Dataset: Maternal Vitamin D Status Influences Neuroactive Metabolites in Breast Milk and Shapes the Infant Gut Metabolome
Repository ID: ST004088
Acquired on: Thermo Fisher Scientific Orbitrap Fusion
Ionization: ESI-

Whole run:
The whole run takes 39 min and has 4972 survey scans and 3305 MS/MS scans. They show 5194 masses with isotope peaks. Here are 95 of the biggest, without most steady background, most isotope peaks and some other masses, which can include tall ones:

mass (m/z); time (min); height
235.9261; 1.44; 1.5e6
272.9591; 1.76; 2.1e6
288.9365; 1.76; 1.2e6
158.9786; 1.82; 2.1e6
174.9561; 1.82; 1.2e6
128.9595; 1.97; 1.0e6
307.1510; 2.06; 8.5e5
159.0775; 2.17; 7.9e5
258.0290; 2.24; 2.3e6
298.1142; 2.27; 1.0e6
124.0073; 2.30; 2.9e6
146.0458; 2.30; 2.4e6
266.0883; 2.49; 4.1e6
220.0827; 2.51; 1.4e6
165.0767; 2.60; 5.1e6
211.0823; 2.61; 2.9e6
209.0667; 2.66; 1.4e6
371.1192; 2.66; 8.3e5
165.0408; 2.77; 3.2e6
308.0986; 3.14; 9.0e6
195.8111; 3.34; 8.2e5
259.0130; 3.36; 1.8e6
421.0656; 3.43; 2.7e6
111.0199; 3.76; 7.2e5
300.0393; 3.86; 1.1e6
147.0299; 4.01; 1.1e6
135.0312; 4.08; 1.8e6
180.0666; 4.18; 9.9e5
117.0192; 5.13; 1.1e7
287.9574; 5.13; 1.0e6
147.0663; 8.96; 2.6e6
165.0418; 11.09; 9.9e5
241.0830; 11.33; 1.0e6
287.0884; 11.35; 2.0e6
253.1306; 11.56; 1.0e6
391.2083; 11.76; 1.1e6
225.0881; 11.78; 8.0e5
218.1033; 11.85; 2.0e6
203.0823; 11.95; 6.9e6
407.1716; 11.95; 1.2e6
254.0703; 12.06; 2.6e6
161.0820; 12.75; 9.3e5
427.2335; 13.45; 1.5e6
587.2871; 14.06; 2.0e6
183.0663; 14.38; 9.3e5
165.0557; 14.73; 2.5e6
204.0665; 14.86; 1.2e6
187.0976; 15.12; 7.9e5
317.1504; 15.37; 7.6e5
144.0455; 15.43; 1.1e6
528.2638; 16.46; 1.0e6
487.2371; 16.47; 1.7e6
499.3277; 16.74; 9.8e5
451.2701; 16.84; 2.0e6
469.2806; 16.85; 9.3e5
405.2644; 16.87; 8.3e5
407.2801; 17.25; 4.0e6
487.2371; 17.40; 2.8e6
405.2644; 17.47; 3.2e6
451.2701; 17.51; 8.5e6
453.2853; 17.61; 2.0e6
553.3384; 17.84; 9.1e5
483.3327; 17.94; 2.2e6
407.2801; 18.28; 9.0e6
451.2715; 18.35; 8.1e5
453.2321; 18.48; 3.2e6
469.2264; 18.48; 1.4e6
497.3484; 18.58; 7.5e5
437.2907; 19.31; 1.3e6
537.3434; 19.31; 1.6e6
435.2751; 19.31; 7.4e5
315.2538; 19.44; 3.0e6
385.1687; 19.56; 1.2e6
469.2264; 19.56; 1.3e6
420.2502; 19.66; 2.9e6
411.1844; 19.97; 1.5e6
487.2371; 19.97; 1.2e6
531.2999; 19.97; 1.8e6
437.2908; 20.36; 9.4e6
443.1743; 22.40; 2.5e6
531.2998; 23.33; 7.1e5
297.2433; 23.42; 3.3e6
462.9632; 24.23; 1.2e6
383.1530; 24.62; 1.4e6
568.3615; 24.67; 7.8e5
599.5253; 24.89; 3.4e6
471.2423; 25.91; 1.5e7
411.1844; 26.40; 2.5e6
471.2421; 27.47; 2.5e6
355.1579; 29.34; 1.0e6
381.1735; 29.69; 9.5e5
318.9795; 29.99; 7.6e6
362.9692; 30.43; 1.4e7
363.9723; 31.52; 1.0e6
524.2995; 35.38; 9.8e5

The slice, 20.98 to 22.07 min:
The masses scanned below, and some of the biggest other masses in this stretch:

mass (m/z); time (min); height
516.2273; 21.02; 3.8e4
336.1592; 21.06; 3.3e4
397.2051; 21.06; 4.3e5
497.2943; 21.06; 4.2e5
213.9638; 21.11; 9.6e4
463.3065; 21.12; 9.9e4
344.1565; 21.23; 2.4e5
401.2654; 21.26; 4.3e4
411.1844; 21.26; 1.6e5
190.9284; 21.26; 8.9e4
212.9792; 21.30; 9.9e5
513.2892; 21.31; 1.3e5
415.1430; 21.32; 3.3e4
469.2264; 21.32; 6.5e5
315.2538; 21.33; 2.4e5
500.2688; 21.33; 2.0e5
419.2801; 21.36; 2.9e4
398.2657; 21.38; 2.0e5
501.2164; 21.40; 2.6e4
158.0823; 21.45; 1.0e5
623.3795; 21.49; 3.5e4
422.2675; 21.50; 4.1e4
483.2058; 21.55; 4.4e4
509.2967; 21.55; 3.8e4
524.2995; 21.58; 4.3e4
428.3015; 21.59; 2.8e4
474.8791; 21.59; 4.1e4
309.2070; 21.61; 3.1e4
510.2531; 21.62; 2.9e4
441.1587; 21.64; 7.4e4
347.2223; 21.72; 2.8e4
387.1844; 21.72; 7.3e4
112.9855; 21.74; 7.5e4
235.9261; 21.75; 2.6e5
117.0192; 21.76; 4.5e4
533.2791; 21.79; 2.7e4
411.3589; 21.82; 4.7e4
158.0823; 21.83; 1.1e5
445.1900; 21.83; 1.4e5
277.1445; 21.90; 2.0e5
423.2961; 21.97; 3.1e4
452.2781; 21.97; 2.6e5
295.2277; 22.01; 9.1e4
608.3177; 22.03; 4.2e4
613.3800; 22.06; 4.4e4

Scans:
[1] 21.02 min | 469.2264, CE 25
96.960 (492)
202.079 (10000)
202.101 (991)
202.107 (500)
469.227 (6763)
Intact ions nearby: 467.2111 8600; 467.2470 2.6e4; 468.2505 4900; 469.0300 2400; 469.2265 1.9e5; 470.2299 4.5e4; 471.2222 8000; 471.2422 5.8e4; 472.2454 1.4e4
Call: Probably not a sample metabolite as such: magnesium adduct ion, MgC18H36N3O8Na-.

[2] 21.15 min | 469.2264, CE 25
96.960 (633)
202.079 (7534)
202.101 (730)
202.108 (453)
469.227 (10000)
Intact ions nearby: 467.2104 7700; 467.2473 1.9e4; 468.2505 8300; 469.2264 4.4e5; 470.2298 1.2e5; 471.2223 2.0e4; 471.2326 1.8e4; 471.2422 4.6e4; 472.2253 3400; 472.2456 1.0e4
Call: Probably not a sample metabolite as such: magnesium adduct ion, MgC18H36N3O8Na-.

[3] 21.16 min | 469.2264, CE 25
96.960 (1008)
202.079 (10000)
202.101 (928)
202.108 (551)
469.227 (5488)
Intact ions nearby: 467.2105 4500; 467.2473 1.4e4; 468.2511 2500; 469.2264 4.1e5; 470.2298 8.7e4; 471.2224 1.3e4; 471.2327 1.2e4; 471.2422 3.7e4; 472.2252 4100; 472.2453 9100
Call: Probably not a sample metabolite as such: magnesium adduct ion, MgC18H36N3O8Na-.

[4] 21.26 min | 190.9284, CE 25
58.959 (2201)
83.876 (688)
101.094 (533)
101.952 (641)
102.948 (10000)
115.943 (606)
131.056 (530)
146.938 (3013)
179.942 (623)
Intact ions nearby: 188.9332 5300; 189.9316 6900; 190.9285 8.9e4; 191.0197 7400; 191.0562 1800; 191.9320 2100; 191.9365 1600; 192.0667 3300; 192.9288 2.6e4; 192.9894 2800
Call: Likely inorganic or metal-containing ion.

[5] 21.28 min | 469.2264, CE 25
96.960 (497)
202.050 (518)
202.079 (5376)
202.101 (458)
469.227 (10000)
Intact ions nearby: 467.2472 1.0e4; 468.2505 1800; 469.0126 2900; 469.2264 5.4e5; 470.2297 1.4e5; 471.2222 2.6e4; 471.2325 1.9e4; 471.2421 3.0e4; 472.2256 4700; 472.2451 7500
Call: Probably not a sample metabolite as such: magnesium adduct ion, MgC18H36N3O8Na-.

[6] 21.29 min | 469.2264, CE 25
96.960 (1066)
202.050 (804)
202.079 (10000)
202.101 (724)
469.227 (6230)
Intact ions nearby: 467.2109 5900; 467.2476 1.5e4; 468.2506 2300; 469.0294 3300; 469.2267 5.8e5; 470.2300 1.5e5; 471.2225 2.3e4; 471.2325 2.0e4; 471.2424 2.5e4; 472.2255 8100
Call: Probably not a sample metabolite as such: magnesium adduct ion, MgC18H36N3O8Na-.

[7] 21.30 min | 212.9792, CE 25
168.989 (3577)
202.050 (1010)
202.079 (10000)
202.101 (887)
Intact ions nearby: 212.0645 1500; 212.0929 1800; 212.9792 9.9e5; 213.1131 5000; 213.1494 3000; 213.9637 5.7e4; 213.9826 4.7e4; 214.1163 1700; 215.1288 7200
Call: Ion formula C4F7O2-; adduct and structure open. Some main peaks are unassigned, so the spectrum may be mixed.

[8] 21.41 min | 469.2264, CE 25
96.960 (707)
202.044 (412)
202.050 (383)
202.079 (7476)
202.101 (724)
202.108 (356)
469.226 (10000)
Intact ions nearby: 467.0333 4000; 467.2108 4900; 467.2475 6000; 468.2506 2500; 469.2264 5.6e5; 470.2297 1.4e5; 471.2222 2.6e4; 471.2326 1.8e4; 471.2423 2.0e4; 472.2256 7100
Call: Probably not a sample metabolite as such: magnesium adduct ion, MgC18H36N3O8Na-.

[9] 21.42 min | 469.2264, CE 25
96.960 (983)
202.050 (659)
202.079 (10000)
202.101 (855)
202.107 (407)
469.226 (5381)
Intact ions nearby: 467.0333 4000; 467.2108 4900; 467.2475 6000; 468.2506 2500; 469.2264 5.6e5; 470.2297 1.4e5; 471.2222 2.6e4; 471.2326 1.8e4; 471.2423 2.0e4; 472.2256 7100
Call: Probably not a sample metabolite as such: magnesium adduct ion, MgC18H36N3O8Na-.

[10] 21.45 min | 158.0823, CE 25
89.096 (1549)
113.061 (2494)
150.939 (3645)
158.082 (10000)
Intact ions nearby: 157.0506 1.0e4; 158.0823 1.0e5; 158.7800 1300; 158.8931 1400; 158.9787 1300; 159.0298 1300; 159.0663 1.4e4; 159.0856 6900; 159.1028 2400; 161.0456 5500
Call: C7H12NO3-; most likely C7H13NO3 as [M-H]-. No structure assigned.

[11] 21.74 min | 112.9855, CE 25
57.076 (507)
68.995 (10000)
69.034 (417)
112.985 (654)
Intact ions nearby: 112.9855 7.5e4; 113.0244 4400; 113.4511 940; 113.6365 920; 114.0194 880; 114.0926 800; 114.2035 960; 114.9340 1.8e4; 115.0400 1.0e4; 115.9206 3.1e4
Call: [M-H]- of C2HF3O2; best candidate, uncertain: Trifluoroacetic acid, O=C(O)C(F)(F)F. Class: Carboxylic acids and derivatives.
Structure candidates for C2HF3O2 [M-H]-, most likely first: Trifluoroacetic acid, O=C(O)C(F)(F)F: 0.60; 2,2-difluoro-2-hydroxyacetyl fluoride, O=C(F)C(O)(F)F: 0.07; 3,3,4-trifluorodioxetane, FC1OOC1(F)F: 0.04; something else: 0.29
Peak formulas, by exact mass: 112.985 precursor; 68.995 CF3-

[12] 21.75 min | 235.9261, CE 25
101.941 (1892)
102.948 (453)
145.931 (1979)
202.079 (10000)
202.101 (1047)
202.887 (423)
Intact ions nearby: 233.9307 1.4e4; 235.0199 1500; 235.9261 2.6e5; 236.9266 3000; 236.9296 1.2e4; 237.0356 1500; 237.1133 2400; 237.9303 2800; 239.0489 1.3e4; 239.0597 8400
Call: Likely inorganic or metal-containing ion.

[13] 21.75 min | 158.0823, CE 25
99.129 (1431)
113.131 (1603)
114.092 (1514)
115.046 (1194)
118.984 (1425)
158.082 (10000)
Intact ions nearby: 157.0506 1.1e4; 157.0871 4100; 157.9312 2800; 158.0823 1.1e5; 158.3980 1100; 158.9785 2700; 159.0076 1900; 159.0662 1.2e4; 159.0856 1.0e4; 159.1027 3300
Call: Tentative composition C7H12NO3-.

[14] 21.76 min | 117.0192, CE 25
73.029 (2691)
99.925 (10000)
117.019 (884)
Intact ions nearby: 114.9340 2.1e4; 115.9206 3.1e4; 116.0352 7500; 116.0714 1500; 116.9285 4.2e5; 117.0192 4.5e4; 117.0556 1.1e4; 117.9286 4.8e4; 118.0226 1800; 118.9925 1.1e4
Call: C4H5O4-; most likely C4H6O4 as [M-H]-. No structure assigned. The spectrum may be mixed.

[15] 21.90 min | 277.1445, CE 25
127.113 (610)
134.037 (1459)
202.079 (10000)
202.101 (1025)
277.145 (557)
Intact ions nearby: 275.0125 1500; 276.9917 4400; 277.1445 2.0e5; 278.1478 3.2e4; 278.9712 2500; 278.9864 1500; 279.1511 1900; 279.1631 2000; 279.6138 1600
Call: C16H21O4-; most likely C16H22O4 as [M-H]-. No structure assigned.

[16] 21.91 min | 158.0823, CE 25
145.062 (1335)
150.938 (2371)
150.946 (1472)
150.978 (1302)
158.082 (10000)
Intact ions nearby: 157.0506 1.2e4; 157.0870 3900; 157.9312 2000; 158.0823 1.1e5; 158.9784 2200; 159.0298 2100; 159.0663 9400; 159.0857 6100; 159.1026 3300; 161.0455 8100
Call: Tentative composition C7H12NO3-.

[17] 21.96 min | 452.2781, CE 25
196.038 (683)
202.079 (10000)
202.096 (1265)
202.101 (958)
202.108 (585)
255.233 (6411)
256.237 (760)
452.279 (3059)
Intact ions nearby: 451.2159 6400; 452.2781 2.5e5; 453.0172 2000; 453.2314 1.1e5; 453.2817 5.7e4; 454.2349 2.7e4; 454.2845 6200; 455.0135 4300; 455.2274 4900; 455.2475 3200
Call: Level 3: LPE 16:0 | C21H44NO7P | [M-H]-. Branching and the place of the chain on the backbone are not determined.
Peak formulas, by exact mass: 452.279 precursor; 255.233 C16H31O2-; 196.038 C5H11NO5P-

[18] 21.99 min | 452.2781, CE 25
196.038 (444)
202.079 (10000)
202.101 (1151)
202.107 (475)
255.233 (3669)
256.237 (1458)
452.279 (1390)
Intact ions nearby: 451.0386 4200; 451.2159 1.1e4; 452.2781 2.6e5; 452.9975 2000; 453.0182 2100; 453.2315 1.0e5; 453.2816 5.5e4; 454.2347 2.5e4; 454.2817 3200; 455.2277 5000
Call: Level 3: LPE 16:0 | C21H44NO7P | [M-H]-.
Peak formulas, by exact mass: 452.279 precursor; 255.233 C16H31O2-; 196.038 C5H11NO5P-

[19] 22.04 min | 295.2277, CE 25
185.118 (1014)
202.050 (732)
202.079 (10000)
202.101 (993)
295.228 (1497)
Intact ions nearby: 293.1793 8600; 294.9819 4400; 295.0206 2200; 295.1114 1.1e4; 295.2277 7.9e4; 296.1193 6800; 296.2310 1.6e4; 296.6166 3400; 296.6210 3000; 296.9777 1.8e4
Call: Tentative composition C18H31O3-. Some main peaks are unassigned, so the spectrum may be mixed.

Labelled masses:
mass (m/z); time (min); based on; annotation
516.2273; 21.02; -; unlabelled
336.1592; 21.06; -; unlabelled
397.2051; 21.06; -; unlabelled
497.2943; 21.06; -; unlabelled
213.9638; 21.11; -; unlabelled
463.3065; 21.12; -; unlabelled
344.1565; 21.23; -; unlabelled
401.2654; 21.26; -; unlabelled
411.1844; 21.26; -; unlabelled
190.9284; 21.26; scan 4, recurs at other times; probably an inorganic or metal-containing ion (perhaps background, or a peak's tail)
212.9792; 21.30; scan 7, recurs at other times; probably C4F7O2- (the spectrum may be mixed) (perhaps background, or a peak's tail)
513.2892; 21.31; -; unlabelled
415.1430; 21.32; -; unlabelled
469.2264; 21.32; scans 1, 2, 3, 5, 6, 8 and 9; probably a magnesium adduct ion
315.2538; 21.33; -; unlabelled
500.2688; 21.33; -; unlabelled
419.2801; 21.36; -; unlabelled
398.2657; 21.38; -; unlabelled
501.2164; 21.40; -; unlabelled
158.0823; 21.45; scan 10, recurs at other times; probably C7H13NO3 [M-H]- (perhaps background, or a peak's tail)
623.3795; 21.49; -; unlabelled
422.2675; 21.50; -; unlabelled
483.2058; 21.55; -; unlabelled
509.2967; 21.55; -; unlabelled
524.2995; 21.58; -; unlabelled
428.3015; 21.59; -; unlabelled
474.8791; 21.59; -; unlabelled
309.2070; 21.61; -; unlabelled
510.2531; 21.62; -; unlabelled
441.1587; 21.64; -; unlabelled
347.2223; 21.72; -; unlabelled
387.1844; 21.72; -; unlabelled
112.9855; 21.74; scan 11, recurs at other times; tentatively Trifluoroacetic acid, C2HF3O2 [M-H]-, usually a lab contaminant (perhaps background, or a peak's tail)
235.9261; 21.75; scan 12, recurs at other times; probably an inorganic or metal-containing ion (perhaps background, or a peak's tail)
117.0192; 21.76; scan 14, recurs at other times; probably C4H6O4 [M-H]- (the spectrum may be mixed) (perhaps background, or a peak's tail)
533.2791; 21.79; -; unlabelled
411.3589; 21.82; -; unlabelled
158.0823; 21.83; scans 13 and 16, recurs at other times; tentatively C7H12NO3- (perhaps background, or a peak's tail)
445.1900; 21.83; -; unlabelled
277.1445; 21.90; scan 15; probably C16H22O4 [M-H]-
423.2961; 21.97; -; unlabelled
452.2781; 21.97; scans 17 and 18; LPE 16:0, C21H44NO7P [M-H]-
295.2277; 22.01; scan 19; tentatively C18H31O3- (the spectrum may be mixed)
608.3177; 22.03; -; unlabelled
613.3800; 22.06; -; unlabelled